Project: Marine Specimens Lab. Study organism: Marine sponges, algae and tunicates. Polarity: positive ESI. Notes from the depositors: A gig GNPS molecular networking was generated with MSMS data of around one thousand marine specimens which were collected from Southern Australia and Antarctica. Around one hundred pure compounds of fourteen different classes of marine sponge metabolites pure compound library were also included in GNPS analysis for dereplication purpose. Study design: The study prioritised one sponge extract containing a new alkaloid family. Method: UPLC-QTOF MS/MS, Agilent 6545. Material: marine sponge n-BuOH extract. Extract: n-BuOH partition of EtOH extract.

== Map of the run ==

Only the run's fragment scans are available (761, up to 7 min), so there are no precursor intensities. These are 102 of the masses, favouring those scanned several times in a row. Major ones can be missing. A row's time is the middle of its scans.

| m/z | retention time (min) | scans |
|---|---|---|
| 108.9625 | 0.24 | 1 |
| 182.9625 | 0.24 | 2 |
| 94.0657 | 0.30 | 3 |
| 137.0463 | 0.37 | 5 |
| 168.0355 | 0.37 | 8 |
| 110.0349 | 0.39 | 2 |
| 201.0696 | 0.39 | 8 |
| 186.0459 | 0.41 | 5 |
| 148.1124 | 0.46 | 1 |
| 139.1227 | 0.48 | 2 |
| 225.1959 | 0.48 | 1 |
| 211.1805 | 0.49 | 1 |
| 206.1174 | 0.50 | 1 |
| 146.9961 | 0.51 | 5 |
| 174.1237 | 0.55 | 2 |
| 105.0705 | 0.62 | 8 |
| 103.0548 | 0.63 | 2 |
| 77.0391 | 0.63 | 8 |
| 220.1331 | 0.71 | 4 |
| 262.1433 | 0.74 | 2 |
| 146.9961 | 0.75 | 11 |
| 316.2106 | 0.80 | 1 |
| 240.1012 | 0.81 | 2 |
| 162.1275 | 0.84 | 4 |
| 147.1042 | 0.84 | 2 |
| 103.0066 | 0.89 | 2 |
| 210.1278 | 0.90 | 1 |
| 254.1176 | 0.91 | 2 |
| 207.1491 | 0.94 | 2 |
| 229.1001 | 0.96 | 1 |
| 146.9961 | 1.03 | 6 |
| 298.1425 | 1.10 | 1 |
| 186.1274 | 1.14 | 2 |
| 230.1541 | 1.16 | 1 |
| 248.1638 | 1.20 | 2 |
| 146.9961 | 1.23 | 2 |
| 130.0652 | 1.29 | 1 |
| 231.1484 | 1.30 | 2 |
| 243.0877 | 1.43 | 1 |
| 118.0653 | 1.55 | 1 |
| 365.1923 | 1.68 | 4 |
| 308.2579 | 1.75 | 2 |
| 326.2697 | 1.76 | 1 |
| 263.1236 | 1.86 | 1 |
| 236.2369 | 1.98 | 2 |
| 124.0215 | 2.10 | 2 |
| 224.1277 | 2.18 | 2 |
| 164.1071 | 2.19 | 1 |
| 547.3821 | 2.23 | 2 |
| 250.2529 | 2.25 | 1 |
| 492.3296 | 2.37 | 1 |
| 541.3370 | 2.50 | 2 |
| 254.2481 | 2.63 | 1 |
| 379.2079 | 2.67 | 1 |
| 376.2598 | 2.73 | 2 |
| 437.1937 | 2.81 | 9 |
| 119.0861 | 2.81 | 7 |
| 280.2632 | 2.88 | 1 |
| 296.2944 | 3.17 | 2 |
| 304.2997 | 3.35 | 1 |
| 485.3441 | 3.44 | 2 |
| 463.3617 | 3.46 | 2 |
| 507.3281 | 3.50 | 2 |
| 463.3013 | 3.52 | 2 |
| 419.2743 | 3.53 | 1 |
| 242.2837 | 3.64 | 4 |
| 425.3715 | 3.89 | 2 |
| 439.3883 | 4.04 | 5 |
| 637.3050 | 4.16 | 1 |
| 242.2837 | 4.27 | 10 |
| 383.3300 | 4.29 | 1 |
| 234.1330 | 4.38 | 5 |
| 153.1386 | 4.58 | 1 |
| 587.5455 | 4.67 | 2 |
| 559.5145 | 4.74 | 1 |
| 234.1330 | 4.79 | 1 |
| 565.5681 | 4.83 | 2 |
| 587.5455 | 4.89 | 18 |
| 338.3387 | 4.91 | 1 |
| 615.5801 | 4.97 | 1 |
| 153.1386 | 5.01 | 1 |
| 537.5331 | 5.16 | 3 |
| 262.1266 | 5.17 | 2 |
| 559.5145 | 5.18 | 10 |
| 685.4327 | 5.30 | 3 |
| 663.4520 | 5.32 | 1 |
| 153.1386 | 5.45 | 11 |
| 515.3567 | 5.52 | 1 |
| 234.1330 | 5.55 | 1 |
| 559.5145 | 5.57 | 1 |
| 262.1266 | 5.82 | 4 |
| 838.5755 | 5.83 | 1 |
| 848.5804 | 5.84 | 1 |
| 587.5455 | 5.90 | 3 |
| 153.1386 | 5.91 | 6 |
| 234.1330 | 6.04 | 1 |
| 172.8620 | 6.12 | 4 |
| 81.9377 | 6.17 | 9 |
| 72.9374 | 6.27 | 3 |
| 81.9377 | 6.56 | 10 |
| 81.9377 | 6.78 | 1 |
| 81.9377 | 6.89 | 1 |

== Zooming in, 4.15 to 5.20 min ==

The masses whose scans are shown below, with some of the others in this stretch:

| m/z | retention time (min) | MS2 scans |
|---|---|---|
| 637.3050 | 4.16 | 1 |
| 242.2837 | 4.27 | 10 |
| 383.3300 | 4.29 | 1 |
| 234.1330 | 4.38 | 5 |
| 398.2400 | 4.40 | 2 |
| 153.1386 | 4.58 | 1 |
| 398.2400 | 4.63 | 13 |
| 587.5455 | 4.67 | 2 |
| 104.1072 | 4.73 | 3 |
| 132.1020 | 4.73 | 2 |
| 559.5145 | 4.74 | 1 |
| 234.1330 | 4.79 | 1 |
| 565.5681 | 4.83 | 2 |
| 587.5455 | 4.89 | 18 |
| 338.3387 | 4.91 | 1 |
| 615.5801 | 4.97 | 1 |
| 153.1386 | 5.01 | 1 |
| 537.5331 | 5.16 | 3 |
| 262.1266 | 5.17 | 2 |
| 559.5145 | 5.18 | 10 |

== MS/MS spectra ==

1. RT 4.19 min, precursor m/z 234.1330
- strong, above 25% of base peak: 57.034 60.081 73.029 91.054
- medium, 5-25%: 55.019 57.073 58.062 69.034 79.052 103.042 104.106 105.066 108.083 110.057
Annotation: Ion formula C10H20NO5+; adduct and structure open.
Chance of each structure: 0.09 C[N+](C)(C)CCOC(=O)C(O)CCC(=O)O as [M]+ (in silico) | 0.06 Hydroxypropionylcarnitine, C[N+](C)(C)CC(CC(=O)[O-])OC(=O)CCO as [M+H]+ | 0.85 none of these
Annotated peaks: 57.034 C3H5O+ | 60.081 C3H10N+ | 69.034 C4H5O+ | 73.029 C3H5O2+ | 91.054 C7H7+ | 104.106 C5H14NO+

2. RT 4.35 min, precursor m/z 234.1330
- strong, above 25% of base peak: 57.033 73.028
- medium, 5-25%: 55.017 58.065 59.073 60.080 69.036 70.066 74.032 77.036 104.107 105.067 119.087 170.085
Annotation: Ion formula probably C10H20NO5+.
Annotated peaks: 55.017 C3H3O+ | 57.033 C3H5O+ | 58.065 C3H8N+ | 60.080 C3H10N+ | 70.066 C4H8N+ | 73.028 C3H5O2+ | 104.107 C5H14NO+

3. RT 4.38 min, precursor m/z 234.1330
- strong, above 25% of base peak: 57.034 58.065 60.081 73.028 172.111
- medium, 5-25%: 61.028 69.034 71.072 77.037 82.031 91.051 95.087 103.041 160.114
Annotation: Ion formula C10H20NO5+; adduct and structure open.
Chance of each structure: 0.09 C[N+](C)(C)CCOC(=O)C(O)CCC(=O)O as [M]+ (in silico) | 0.06 Hydroxypropionylcarnitine, C[N+](C)(C)CC(CC(=O)[O-])OC(=O)CCO as [M+H]+ | 0.85 none of these
Annotated peaks: 57.034 C3H5O+ | 58.065 C3H8N+ | 60.081 C3H10N+ | 61.028 C2H5O2+ | 69.034 C4H5O+ | 73.028 C3H5O2+

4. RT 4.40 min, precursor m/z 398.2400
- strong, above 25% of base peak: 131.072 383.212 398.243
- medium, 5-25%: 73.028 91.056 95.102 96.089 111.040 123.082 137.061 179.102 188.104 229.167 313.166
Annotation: By mass alone: 73.028 C3H5O2+. No confident formula. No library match.

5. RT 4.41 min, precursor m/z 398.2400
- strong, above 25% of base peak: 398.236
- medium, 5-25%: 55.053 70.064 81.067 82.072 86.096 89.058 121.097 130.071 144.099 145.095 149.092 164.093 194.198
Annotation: By mass alone: 86.096 C5H12N+, 70.064 C4H8N+, 55.053 C4H7+. Often a marker: 86.096 (leucine or isoleucine immonium), 70.064 (proline immonium); isomers are possible. No confident formula. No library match.

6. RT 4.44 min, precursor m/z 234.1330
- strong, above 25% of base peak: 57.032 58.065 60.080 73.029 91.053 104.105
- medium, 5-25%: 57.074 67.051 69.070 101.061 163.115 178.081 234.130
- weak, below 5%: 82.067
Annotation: Ion formula C10H20NO5+; adduct and structure open.
Chance of each structure: 0.09 C[N+](C)(C)CCOC(=O)C(O)CCC(=O)O as [M]+ (in silico) | 0.06 Hydroxypropionylcarnitine, C[N+](C)(C)CC(CC(=O)[O-])OC(=O)CCO as [M+H]+ | 0.85 none of these
Annotated peaks: 57.032 C3H5O+ | 58.065 C3H8N+ | 60.080 C3H10N+ | 69.070 C5H9+ | 73.029 C3H5O2+ | 91.053 C7H7+ | 101.061 C5H9O2+

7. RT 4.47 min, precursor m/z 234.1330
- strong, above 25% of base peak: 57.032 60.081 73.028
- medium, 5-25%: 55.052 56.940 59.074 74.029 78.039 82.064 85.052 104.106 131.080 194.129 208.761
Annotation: Ion formula probably C10H20NO5+.
Annotated peaks: 57.032 C3H5O+ | 60.081 C3H10N+ | 73.028 C3H5O2+ | 82.064 C5H8N+ | 104.106 C5H14NO+

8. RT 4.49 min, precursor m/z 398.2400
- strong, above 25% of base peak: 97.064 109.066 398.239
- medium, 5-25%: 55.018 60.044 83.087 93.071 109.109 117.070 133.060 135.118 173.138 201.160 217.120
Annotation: By mass alone: 173.138 C7H17N4O+, 135.118 C10H15+, 117.070 C9H9+, 93.071 C7H9+, 83.087 C6H11+, 60.044 C2H6NO+, 55.018 C3H3O+. No confident formula. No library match.

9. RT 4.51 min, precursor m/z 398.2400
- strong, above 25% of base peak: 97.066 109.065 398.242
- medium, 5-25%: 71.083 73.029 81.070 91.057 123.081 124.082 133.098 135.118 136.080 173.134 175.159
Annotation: Ion formula probably C21H33N3NaO3+. This ion alone may not settle the call.
Annotated peaks: 73.029 C3H5O2+ | 81.070 C6H9+ | 97.066 C6H9O+ | 109.065 C7H9O+ | 123.081 C8H11O+ | 135.118 C10H15+ | 398.242 C21H33N3NaO3+ precursor

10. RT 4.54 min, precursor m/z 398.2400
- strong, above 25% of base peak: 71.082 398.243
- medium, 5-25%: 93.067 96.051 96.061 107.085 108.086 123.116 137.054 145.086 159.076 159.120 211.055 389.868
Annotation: Ion formula probably C21H33N3NaO3+. This ion alone may not settle the call.

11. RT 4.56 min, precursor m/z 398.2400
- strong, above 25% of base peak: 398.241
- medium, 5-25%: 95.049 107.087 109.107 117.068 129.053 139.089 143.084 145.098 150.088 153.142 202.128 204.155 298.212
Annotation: Likely formula C21H33N3O3 ([M+Na]+, ion C21H33N3NaO3+). This ion alone may not settle the call.
Annotated peaks: 95.049 C6H7O+ | 398.241 C21H33N3NaO3+ precursor

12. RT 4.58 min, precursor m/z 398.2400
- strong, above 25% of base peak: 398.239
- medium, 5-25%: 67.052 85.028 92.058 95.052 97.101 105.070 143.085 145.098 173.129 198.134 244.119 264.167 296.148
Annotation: Likely formula C21H33N3O3 ([M+Na]+, ion C21H33N3NaO3+). This ion alone may not settle the call.
Annotated peaks: 85.028 C4H5O2+ | 97.101 C7H13+ | 105.070 C8H9+ | 143.085 C11H11+ | 264.167 C12H23N3NaO2+ | 398.239 C21H33N3NaO3+ precursor

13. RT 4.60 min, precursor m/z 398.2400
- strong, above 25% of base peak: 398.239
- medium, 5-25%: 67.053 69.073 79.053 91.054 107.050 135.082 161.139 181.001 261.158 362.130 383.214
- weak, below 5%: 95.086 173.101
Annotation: Likely formula C21H33N3O3 ([M+Na]+, ion C21H33N3NaO3+). This ion alone may not settle the call.
Annotated peaks: 79.053 C6H7+ | 91.054 C7H7+ | 95.086 C7H11+ | 107.050 C7H7O+ | 398.239 C21H33N3NaO3+ precursor

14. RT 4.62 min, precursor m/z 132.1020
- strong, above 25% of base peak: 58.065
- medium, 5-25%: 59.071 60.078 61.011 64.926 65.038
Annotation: [M+H]+ of C6H13NO2; probably Beta-alanine betaine, C[N+](C)(C)CCC(=O)[O-] or a near isomer. Likely class: Organonitrogen compounds.
Annotated peaks: 58.065 C3H8N+ dimethyliminium | 65.038 C5H5+

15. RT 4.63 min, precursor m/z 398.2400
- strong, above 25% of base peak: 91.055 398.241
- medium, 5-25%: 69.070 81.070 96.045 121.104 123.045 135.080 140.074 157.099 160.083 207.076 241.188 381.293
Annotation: Likely formula C21H33N3O3 ([M+Na]+, ion C21H33N3NaO3+). This ion alone may not settle the call.
Annotated peaks: 69.070 C5H9+ | 81.070 C6H9+ | 91.055 C7H7+ | 96.045 C5H6NO+ | 123.045 C7H7O2+ | 135.080 C9H11O+ | 241.188 C11H26N2NaO2+ | 398.241 C21H33N3NaO3+ precursor

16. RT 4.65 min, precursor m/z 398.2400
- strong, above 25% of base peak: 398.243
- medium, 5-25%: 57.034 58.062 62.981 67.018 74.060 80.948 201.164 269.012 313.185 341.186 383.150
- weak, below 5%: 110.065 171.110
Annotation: Ion formula probably C21H33N3NaO3+. This ion alone may not settle the call.

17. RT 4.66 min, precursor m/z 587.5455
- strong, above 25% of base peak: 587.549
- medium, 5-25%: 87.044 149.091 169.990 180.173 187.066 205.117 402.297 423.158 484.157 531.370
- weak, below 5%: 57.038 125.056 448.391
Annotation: Ion formula C36H72N2NaO2+; adduct and structure open. This ion alone may not settle the call.

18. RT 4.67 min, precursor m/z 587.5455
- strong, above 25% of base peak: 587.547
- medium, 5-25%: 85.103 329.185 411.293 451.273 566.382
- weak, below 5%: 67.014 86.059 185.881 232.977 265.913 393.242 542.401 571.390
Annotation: Ion formula C36H72N2NaO2+; adduct and structure open. This ion alone may not settle the call.

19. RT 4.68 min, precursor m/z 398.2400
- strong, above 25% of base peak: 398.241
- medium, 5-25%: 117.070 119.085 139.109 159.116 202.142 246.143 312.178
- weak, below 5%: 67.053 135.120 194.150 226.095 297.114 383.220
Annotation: Ion formula probably C21H33N3NaO3+. This ion alone may not settle the call.
Annotated peaks: 117.070 C9H9+ | 119.085 C9H11+ | 139.109 C7H16NaO+ | 159.116 C12H15+ | 202.142 C10H20NO3+ | 226.095 C11H13N3NaO+ | 398.241 C21H33N3NaO3+ precursor

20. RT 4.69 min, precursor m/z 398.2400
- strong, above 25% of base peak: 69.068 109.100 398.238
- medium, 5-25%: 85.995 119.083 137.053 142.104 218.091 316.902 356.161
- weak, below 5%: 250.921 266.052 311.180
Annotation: Ion formula probably C21H33N3NaO3+. This ion alone may not settle the call.

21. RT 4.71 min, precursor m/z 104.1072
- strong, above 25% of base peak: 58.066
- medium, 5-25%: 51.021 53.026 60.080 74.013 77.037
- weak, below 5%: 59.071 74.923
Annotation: Ion formula C5H14NO+; adduct and structure open. Likely class: Organonitrogen compounds.
Annotated peaks: 58.066 C3H8N+ | 60.080 C3H10N+

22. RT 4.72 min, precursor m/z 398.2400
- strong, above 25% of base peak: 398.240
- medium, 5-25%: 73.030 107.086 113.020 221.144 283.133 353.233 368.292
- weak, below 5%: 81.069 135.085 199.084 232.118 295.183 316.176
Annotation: Ion formula probably C21H33N3NaO3+. This ion alone may not settle the call.

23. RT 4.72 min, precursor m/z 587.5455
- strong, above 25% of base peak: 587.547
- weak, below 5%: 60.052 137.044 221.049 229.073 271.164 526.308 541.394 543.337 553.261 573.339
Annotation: Ion formula C36H72N2NaO2+; adduct and structure open. This ion alone may not settle the call.

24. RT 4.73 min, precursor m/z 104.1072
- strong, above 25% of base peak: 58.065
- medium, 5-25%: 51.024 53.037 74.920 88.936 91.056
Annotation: Ion formula C5H14NO+; adduct and structure open. Likely class: Organonitrogen compounds.
Annotated peaks: 58.065 C3H8N+

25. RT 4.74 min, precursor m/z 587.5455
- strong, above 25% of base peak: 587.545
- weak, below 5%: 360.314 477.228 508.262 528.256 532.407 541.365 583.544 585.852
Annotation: Ion formula C36H72N2NaO2+; adduct and structure open. This ion alone may not settle the call.

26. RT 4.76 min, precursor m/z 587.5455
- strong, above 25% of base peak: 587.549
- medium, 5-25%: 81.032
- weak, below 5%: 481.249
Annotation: Tentatively N-[2-(hexadecanoylamino)ethyl]octadecanamide, CCCCCCCCCCCCCCCCCC(=O)NCCNC(=O)CCCCCCCCCCCCCCC or a related isomer (C36H72N2O2, [M+Na]+). This ion alone may not settle the call.

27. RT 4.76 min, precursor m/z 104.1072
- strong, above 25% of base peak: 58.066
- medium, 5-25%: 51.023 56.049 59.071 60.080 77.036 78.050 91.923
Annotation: Tentatively Choline, C[N+](C)(C)CCO or a related isomer (C5H14NO, [M]+). Likely class: Organonitrogen compounds.
Chance of each structure for C5H14NO [M]+: 0.22 Choline, C[N+](C)(C)CCO | 0.78 none of these
Annotated peaks: 56.049 C3H6N+ | 58.066 C3H8N+ | 60.080 C3H10N+

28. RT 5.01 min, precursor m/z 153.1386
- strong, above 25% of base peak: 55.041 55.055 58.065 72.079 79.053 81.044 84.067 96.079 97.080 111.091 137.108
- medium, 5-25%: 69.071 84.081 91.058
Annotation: Ion formula C9H17N2+; adduct and structure open. Likely class: Azepanes.
Annotated peaks: 55.055 C4H7+ | 58.065 C3H8N+ | 69.071 C5H9+ | 79.053 C6H7+ | 81.044 C4H5N2+ | 84.081 C5H10N+ | 96.079 C6H10N+ | 111.091 C6H11N2+ | 137.108 C8H13N2+

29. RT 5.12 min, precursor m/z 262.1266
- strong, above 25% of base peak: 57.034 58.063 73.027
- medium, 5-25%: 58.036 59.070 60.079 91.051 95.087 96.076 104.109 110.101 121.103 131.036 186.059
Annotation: By mass alone: 60.079 C3H10N+, 57.034 C3H5O+. No confident formula. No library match.

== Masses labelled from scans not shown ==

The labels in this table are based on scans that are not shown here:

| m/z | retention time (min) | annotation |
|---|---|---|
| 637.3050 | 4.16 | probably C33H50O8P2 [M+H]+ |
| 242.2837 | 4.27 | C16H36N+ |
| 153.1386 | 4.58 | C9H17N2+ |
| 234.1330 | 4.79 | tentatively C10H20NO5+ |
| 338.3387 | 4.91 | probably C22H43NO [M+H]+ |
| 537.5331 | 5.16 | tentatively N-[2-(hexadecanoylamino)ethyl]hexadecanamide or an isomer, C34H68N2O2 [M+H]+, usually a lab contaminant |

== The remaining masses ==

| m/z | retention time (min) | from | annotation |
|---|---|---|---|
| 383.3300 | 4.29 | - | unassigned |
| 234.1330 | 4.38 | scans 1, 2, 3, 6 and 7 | C10H20NO5+ |
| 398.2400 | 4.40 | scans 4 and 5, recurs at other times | unassigned (perhaps background, or a peak's tail) |
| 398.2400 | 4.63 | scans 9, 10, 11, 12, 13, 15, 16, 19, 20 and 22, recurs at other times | probably C21H33N3O3 [M+Na]+ (perhaps background, or a peak's tail) |
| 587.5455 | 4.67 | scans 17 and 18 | probably C36H72N2NaO2+ |
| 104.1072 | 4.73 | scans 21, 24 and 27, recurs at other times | tentatively Choline or an isomer, C5H14NO [M]+ (perhaps background, or a peak's tail) |
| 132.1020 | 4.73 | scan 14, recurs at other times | likely Beta-alanine betaine or an isomer, C6H13NO2 [M+H]+ (perhaps background, or a peak's tail) |
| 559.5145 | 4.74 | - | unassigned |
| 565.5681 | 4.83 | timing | probably [M+H]+ of the molecule that gives 587.5455 (tentatively N-[2-(hexadecanoylamino)ethyl]octadecanamide or an isomer), usually a lab contaminant |
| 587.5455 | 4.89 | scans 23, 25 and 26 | tentatively N-[2-(hexadecanoylamino)ethyl]octadecanamide or an isomer, C36H72N2O2 [M+Na]+, usually a lab contaminant |
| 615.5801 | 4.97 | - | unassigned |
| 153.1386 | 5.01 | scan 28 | C9H17N2+ |
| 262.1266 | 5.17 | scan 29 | unassigned |
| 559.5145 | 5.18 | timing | probably [M+Na]+ of the molecule that gives 537.5331 (tentatively N-[2-(hexadecanoylamino)ethyl]hexadecanamide or an isomer), usually a lab contaminant |

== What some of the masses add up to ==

- At 4.89 min, 2 masses probably come from one molecule, tentatively N-[2-(hexadecanoylamino)ethyl]octadecanamide or an isomer (C36H72N2O2), usually a lab contaminant: 587.5455 [M+Na]+ and 565.5681 [M+H]+.
- At 5.16 min, 2 masses probably come from one molecule, tentatively N-[2-(hexadecanoylamino)ethyl]hexadecanamide or an isomer (C34H68N2O2), usually a lab contaminant: 537.5331 [M+H]+ and 559.5145 [M+Na]+.